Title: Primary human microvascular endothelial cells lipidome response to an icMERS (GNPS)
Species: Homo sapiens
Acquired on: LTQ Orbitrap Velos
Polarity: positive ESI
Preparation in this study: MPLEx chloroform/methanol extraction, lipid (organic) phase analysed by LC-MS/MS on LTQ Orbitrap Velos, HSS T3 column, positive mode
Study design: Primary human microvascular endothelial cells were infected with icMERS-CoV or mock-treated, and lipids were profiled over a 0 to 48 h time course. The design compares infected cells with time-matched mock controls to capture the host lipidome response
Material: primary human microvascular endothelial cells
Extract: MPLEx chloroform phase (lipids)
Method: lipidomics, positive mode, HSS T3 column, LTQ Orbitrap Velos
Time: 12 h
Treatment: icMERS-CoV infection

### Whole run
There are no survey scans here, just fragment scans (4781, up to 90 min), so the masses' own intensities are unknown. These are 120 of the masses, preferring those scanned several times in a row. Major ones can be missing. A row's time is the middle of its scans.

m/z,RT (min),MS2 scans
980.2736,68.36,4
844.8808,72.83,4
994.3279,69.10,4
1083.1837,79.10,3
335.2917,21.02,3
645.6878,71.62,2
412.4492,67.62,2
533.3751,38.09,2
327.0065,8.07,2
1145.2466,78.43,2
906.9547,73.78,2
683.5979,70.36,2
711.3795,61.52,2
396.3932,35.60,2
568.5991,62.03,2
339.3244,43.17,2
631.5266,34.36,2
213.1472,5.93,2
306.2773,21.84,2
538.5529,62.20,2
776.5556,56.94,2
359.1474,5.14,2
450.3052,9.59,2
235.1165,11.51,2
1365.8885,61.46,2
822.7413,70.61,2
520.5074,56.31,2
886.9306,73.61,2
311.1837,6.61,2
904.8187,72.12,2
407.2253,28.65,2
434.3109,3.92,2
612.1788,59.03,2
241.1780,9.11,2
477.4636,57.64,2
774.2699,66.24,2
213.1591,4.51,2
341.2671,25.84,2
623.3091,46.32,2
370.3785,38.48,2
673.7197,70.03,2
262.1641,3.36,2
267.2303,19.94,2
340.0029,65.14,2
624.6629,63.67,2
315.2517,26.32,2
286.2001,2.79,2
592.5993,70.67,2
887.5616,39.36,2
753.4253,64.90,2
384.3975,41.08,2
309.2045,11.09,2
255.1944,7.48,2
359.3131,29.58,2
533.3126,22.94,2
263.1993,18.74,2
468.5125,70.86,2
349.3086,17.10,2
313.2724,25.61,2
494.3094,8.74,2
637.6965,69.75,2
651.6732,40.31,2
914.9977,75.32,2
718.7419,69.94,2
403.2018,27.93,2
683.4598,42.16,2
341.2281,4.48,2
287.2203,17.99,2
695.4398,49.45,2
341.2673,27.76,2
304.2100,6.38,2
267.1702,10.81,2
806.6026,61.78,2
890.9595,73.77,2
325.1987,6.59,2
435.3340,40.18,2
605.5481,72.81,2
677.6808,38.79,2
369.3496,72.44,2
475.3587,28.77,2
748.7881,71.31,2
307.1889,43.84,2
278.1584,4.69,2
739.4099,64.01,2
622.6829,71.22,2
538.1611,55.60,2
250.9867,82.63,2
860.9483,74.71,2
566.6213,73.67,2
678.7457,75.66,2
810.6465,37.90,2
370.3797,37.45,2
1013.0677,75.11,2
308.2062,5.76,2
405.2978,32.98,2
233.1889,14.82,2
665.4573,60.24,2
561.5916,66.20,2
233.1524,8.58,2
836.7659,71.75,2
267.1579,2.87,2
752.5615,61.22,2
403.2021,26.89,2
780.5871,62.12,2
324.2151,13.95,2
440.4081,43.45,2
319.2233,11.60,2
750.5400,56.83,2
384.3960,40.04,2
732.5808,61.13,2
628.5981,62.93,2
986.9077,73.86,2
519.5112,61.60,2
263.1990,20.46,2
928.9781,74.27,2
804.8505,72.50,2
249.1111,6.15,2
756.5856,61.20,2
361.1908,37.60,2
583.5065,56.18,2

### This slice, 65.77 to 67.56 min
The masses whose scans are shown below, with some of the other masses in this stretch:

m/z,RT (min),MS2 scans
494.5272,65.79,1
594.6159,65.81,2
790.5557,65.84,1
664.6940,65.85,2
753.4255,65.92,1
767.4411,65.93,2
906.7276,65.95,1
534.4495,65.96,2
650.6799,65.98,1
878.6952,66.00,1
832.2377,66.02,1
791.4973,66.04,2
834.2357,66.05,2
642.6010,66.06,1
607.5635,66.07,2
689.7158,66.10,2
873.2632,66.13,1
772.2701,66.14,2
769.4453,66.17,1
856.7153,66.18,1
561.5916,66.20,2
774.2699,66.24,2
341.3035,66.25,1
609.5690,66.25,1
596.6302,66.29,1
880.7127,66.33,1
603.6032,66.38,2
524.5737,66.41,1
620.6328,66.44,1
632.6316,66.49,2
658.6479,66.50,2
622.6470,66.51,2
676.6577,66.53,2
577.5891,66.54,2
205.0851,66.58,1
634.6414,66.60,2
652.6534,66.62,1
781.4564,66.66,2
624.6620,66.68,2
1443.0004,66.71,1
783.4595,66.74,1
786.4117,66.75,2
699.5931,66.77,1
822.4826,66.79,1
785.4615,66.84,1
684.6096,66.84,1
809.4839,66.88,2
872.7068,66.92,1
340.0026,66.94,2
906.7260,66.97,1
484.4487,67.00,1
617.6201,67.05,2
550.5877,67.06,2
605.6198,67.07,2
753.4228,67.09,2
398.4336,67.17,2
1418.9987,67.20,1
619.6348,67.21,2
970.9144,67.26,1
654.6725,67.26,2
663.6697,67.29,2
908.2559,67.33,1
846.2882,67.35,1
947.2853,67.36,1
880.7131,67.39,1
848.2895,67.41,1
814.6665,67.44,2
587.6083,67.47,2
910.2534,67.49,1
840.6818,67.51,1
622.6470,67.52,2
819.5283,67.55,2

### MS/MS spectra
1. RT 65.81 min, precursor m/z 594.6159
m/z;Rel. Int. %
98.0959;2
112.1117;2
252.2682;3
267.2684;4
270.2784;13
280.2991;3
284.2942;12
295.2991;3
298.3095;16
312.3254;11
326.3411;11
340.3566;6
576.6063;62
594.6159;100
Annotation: Ion C39H80NO2+, likely [M+H]+ of C39H79NO2; structure open. Estimated probability 0.88.
Assigned peaks:
  m/z 252.2682 C17H34N+
  m/z 267.2684 C18H35O+
  m/z 270.2784 C17H36NO+
  m/z 280.2991 C19H38N+
  m/z 284.2942 C18H38NO+
  m/z 295.2991 C20H39O+
  m/z 298.3095 C19H40NO+
  m/z 312.3254 C20H42NO+
  m/z 326.3411 C21H44NO+
  m/z 340.3566 C22H46NO+
  m/z 576.6063 C39H78NO+
  m/z 594.6159 C39H80NO2+ precursor

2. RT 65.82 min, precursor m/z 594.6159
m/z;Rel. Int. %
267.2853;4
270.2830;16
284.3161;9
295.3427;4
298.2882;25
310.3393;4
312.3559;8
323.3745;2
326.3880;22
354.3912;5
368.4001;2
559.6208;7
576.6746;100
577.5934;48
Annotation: The ion is C39H80NO2+. A better scan would help confirm this.

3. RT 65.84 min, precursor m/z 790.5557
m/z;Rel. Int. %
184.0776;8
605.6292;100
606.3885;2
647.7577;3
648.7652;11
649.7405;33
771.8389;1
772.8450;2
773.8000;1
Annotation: Ion formula probably C42H81NO10P+.

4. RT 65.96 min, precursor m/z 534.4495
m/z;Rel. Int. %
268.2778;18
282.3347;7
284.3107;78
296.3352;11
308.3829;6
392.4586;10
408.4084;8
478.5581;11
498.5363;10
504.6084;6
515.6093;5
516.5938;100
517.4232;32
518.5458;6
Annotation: Ion formula probably C33H60NO4+.

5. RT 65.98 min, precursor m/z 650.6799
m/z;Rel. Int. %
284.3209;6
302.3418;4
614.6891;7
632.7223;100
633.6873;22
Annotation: Likely inorganic or metal-containing ion. Estimated probability 0.65.

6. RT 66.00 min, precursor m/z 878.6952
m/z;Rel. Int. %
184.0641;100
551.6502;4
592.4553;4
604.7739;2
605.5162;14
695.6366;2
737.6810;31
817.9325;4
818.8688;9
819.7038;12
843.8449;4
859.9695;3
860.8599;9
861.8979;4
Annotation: Likely the lipid PC O-42:2 (C50H98NO7P, [M+Na]+). This ion alone may not settle the call. Estimated probability 0.70.

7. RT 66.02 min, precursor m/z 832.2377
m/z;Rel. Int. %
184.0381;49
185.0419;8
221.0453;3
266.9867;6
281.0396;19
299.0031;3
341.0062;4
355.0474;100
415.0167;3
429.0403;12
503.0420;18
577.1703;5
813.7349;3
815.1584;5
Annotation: Likely siloxane background ion. A better scan would help confirm this. Estimated probability 0.93.

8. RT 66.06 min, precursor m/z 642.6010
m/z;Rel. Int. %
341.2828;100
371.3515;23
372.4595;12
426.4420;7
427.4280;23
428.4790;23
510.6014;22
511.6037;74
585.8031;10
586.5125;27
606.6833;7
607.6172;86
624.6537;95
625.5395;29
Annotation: Ion formula probably C39H80NO5+.

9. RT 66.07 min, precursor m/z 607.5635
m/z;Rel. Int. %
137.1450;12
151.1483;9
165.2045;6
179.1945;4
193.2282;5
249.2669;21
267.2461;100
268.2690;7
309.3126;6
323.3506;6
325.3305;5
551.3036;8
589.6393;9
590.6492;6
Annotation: The ion is C39H75O4+. A better scan would help confirm this.

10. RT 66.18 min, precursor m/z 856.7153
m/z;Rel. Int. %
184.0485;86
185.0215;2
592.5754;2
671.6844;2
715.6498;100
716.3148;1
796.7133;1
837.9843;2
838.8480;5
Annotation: Ion formula probably C50H99NO7P+. A better scan would help confirm this. Estimated probability 0.63.

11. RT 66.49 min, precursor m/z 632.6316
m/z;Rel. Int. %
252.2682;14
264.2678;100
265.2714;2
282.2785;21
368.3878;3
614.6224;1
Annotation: The fragments point to ceramide: Cer 18:1;O2/24:0, C42H83NO3, [M+H-H2O]+. Double-bond positions are not determined.
Assigned peaks:
  m/z 252.2682 C17H34N+
  m/z 264.2678 C18H34N+
  m/z 282.2785 C18H36NO+

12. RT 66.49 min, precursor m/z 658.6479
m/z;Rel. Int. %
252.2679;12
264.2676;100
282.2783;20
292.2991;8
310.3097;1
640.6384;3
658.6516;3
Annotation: Fragments are those of a ceramide. Mass fits Cer 18:1;O2/26:1, C44H85NO3, as [M+H-H2O]+.
Assigned peaks:
  m/z 252.2679 C17H34N+
  m/z 264.2676 C18H34N+
  m/z 282.2783 C18H36NO+
  m/z 292.2991 C20H38N+
  m/z 658.6516 C44H84NO2+ precursor

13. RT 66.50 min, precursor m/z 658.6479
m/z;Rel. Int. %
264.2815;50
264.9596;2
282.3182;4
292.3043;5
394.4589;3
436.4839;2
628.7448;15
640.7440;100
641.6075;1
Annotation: The ion is C44H84NO2+. A better scan would help confirm this. Some main peaks are unassigned, so the spectrum may be mixed.

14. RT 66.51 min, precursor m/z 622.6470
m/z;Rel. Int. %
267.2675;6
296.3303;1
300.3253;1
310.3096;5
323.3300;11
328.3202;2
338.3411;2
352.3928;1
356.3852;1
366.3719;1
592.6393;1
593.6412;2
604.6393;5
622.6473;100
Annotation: Ion formula probably C41H84NO2+. Estimated probability 0.86.
Assigned peaks:
  m/z 267.2675 C18H35O+
  m/z 296.3303 C20H42N+
  m/z 300.3253 C19H42NO+
  m/z 310.3096 C20H40NO+
  m/z 323.3300 C22H43O+
  m/z 328.3202 C20H42NO2+
  m/z 338.3411 C22H44NO+
  m/z 352.3928 C24H50N+
  m/z 366.3719 C24H48NO+
  m/z 592.6393 C40H82NO+
  m/z 604.6393 C41H82NO+
  m/z 622.6473 C41H84NO2+ precursor

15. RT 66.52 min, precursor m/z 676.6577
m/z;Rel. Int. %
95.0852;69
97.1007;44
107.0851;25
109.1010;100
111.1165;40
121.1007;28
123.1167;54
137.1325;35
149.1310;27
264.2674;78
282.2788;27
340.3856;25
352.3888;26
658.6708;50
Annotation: The fragments point to ceramide: Cer 18:1;O2/26:1, C44H85NO3, [M+H]+.
Assigned peaks:
  m/z 95.0852 C7H11+
  m/z 97.1007 C7H13+
  m/z 107.0851 C8H11+
  m/z 109.1010 C8H13+
  m/z 111.1165 C8H15+
  m/z 121.1007 C9H13+
  m/z 123.1167 C9H15+
  m/z 137.1325 C10H17+
  m/z 149.1310 C11H17+
  m/z 264.2674 C18H34N+
  m/z 282.2788 C18H36NO+

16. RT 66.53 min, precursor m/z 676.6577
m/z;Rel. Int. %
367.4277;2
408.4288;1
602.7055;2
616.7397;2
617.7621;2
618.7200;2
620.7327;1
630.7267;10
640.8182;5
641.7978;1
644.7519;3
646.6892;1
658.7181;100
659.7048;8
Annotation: The ion is C44H86NO3+. A better scan would help confirm this. Some main peaks are unassigned, so the spectrum may be mixed.

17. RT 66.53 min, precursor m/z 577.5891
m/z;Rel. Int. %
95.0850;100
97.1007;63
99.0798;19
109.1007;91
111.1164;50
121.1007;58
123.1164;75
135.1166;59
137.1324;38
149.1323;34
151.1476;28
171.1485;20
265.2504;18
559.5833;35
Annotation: Ion C39H77O2+, likely [M+H]+ of C39H76O2; structure open. Estimated probability 0.78.
Assigned peaks:
  m/z 95.0850 C7H11+
  m/z 97.1007 C7H13+
  m/z 99.0798 C6H11O+
  m/z 109.1007 C8H13+
  m/z 111.1164 C8H15+
  m/z 121.1007 C9H13+
  m/z 123.1164 C9H15+
  m/z 135.1166 C10H15+
  m/z 137.1324 C10H17+
  m/z 149.1323 C11H17+
  m/z 151.1476 C11H19+
  m/z 265.2504 C18H33O+

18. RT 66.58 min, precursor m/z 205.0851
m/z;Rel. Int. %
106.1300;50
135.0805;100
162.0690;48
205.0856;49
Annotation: Ion formula probably C12H13O3+. Estimated probability 0.68.
Assigned peaks:
  m/z 135.0805 C9H11O+
  m/z 205.0856 C12H13O3+ precursor
Chance of each structure for C12H12O3 [M+H]+:
  6-methoxy-3,8-dimethylisochromen-1-one, COc1cc(C)c2c(=O)oc(C)cc2c1 14%
  none of these 86%

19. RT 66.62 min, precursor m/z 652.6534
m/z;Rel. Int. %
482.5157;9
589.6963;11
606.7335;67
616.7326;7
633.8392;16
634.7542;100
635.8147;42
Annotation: Likely inorganic or metal-containing ion. Estimated probability 0.65.

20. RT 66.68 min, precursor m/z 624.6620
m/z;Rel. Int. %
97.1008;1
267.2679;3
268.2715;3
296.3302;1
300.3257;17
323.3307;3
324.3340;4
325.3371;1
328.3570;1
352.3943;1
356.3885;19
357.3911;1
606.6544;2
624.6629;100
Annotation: Best formula C41H85NO2 as [M+H]+; not identified further.
Assigned peaks:
  m/z 97.1008 C7H13+
  m/z 267.2679 C18H35O+
  m/z 296.3302 C20H42N+
  m/z 300.3257 C19H42NO+
  m/z 323.3307 C22H43O+
  m/z 328.3570 C21H46NO+
  m/z 352.3943 C24H50N+
  m/z 356.3885 C23H50NO+
  m/z 606.6544 C41H84NO+
  m/z 624.6629 C41H86NO2+ precursor

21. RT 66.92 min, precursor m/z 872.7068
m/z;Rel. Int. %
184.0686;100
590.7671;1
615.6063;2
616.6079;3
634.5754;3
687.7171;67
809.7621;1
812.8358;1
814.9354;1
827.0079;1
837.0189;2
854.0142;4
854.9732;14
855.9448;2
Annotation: The ion is C50H99NO8P+. Some main peaks are unassigned, so the spectrum may be mixed.

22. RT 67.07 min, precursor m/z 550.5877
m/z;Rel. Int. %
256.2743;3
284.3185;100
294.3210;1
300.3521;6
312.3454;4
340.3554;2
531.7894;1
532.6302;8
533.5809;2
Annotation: Ion formula probably C37H76NO+. A better scan would help confirm this.

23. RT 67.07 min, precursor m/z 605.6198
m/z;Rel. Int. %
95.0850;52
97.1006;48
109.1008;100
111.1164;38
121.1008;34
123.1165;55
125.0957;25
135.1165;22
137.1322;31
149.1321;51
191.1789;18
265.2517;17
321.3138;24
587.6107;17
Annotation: Ion C41H81O2+, likely [M+H]+ of C41H80O2; structure open. Estimated probability 0.76.
Assigned peaks:
  m/z 95.0850 C7H11+
  m/z 97.1006 C7H13+
  m/z 109.1008 C8H13+
  m/z 111.1164 C8H15+
  m/z 121.1008 C9H13+
  m/z 123.1165 C9H15+
  m/z 125.0957 C8H13O+
  m/z 135.1165 C10H15+
  m/z 137.1322 C10H17+
  m/z 149.1321 C11H17+
  m/z 191.1789 C14H23+
  m/z 265.2517 C18H33O+
  m/z 321.3138 C22H41O+
  m/z 587.6107 C41H79O+

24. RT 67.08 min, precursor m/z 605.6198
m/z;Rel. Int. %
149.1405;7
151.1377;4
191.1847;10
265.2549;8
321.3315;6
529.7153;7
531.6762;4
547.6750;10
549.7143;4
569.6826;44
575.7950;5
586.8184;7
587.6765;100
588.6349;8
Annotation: Ion formula probably C41H81O2+. A better scan would help confirm this.

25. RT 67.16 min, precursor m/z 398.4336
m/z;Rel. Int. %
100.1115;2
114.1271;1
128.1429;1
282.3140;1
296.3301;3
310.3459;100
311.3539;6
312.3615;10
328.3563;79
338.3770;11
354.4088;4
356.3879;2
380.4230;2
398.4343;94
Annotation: The ion is C26H56NO+. Estimated probability 0.99.
Assigned peaks:
  m/z 310.3459 C21H44N+
  m/z 312.3615 C21H46N+
  m/z 328.3563 C21H46NO+
  m/z 338.3770 C23H48N+
  m/z 398.4343 C26H56NO+ precursor

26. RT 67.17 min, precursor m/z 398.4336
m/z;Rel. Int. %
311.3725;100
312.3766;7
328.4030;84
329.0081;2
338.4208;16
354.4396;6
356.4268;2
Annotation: The ion is C26H56NO+. A better scan would help confirm this.

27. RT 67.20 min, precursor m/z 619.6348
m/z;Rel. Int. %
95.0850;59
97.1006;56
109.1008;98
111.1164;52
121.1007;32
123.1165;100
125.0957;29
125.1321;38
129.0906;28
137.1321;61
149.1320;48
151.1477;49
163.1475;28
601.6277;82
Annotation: Ion C42H83O2+, likely [M+H]+ of C42H82O2; structure open. Estimated probability 0.86.
Assigned peaks:
  m/z 95.0850 C7H11+
  m/z 97.1006 C7H13+
  m/z 109.1008 C8H13+
  m/z 111.1164 C8H15+
  m/z 121.1007 C9H13+
  m/z 123.1165 C9H15+
  m/z 125.0957 C8H13O+
  m/z 125.1321 C9H17+
  m/z 129.0906 C7H13O2+
  m/z 137.1321 C10H17+
  m/z 149.1320 C11H17+
  m/z 151.1477 C11H19+
  m/z 163.1475 C12H19+
  m/z 601.6277 C42H81O+

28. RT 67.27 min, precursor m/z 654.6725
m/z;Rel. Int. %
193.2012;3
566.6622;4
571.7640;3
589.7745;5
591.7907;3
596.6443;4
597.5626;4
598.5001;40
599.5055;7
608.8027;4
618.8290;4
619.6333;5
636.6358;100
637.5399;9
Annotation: Likely inorganic or metal-containing ion. Estimated probability 0.65.

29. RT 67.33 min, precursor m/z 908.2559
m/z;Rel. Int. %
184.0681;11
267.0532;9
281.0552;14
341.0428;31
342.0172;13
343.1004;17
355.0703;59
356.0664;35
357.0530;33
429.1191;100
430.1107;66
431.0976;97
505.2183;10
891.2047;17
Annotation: Likely siloxane background ion. A better scan would help confirm this. Estimated probability 0.93.

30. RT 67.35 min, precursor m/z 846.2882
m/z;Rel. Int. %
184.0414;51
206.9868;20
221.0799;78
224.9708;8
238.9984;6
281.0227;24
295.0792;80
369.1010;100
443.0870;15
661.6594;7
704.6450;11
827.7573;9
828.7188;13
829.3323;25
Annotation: Likely siloxane background ion. A better scan would help confirm this. Estimated probability 0.93.

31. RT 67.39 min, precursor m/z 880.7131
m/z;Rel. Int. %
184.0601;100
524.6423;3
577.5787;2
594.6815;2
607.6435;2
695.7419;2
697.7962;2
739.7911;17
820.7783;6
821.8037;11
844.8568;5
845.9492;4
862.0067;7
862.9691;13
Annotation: Ion formula probably C52H99NO7P+. Estimated probability 0.56.
Assigned peaks:
  m/z 184.0601 C8H10NO4+

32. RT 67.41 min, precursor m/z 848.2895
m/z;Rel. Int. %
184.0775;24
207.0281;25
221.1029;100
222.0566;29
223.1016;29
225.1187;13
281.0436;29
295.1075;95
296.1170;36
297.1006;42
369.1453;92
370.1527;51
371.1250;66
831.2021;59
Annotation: Likely siloxane background ion. A better scan would help confirm this. Estimated probability 0.93.

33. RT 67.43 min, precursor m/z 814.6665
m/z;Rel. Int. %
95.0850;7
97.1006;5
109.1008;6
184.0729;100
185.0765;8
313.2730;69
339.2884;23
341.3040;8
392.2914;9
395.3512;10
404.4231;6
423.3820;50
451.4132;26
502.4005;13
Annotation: The ion is C47H93NO7P+. Estimated probability 0.91. Class: Glycerophospholipids.
Assigned peaks:
  m/z 95.0850 C7H11+
  m/z 97.1006 C7H13+
  m/z 109.1008 C8H13+
  m/z 184.0729 C5H15NO4P+
  m/z 313.2730 C19H37O3+
  m/z 339.2884 C21H39O3+
  m/z 341.3040 C21H41O3+
  m/z 395.3512 C25H47O3+
  m/z 404.4231 C28H54N+
  m/z 423.3820 C27H51O3+
  m/z 451.4132 C29H55O3+
  m/z 502.4005 C28H57NO4P+

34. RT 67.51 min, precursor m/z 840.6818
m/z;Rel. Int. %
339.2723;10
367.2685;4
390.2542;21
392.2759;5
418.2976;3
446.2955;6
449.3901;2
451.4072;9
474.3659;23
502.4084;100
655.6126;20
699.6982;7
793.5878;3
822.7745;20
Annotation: The ion is C49H95NO7P+. A better scan would help confirm this.

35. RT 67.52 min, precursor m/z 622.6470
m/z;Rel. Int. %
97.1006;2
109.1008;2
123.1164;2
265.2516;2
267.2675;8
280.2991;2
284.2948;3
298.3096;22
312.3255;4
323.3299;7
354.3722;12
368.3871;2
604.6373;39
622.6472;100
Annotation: Ion C41H84NO2+, likely [M+H]+ of C41H83NO2; structure open. Estimated probability 0.88.
Assigned peaks:
  m/z 97.1006 C7H13+
  m/z 109.1008 C8H13+
  m/z 123.1164 C9H15+
  m/z 265.2516 C18H33O+
  m/z 267.2675 C18H35O+
  m/z 280.2991 C19H38N+
  m/z 284.2948 C18H38NO+
  m/z 298.3096 C19H40NO+
  m/z 312.3255 C20H42NO+
  m/z 323.3299 C22H43O+
  m/z 354.3722 C23H48NO+
  m/z 368.3871 C24H50NO+
  m/z 604.6373 C41H82NO+
  m/z 622.6472 C41H84NO2+ precursor

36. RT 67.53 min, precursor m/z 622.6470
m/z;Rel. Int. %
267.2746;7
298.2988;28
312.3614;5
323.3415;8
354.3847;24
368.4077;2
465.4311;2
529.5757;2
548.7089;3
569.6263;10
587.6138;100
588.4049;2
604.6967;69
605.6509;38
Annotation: The ion is C41H84NO2+. A better scan would help confirm this.

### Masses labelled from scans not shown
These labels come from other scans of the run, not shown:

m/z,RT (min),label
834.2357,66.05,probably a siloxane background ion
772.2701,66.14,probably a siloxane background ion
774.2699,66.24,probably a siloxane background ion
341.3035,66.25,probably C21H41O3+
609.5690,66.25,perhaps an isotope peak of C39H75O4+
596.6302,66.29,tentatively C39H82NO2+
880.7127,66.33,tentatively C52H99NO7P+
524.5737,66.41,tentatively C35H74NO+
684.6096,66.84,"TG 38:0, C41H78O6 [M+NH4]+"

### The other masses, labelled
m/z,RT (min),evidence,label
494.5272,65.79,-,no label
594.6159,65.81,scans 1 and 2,probably C39H79NO2 [M+H]+
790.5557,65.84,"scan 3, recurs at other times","tentatively C42H81NO10P+ (perhaps background, or a peak's tail)"
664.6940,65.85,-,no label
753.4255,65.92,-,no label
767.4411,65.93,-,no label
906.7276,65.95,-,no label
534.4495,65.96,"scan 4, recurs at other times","tentatively C33H60NO4+ (perhaps background, or a peak's tail)"
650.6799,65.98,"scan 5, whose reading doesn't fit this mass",no label
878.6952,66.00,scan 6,"likely PC O-42:2, C50H98NO7P [M+Na]+"
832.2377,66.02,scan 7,probably a siloxane background ion
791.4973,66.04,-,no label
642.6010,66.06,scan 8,tentatively C39H80NO5+
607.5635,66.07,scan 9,probably C39H75O4+
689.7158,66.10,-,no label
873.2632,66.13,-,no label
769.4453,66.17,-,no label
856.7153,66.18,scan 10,tentatively C50H99NO7P+
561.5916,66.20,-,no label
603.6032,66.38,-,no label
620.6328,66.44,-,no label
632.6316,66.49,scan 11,"Cer 18:1;O2/24:0, C42H83NO3 [M+H-H2O]+"
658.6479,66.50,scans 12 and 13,"Cer 18:1;O2/26:1, C44H85NO3 [M+H-H2O]+"
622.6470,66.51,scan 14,tentatively C41H84NO2+
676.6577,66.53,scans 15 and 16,"Cer 18:1;O2/26:1, C44H85NO3 [M+H]+"
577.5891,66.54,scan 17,probably C39H76O2 [M+H]+
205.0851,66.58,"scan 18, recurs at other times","tentatively C12H13O3+ (perhaps background, or a peak's tail)"
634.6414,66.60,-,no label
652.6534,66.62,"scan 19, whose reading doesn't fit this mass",no label
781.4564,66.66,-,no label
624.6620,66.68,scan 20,probably C41H85NO2 [M+H]+
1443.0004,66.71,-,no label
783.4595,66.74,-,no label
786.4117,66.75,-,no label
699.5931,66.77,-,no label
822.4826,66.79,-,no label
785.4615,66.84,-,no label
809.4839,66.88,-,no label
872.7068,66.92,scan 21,probably C50H99NO8P+ (the spectrum may be mixed)
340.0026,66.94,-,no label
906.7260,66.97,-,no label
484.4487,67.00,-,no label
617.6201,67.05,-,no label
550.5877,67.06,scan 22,tentatively C37H76NO+
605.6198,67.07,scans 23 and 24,probably C41H80O2 [M+H]+
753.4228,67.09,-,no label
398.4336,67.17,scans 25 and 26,C26H56NO+
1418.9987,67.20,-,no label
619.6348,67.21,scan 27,probably C42H82O2 [M+H]+
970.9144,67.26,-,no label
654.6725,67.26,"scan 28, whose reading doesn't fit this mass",no label
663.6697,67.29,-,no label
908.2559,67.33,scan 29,probably a siloxane background ion
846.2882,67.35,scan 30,probably a siloxane background ion
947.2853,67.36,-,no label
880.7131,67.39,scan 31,tentatively C52H99NO7P+
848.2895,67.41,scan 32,probably a siloxane background ion
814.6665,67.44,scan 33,C47H93NO7P+
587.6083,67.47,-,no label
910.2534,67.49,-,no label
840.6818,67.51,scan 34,probably C49H95NO7P+
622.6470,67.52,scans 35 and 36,probably C41H83NO2 [M+H]+
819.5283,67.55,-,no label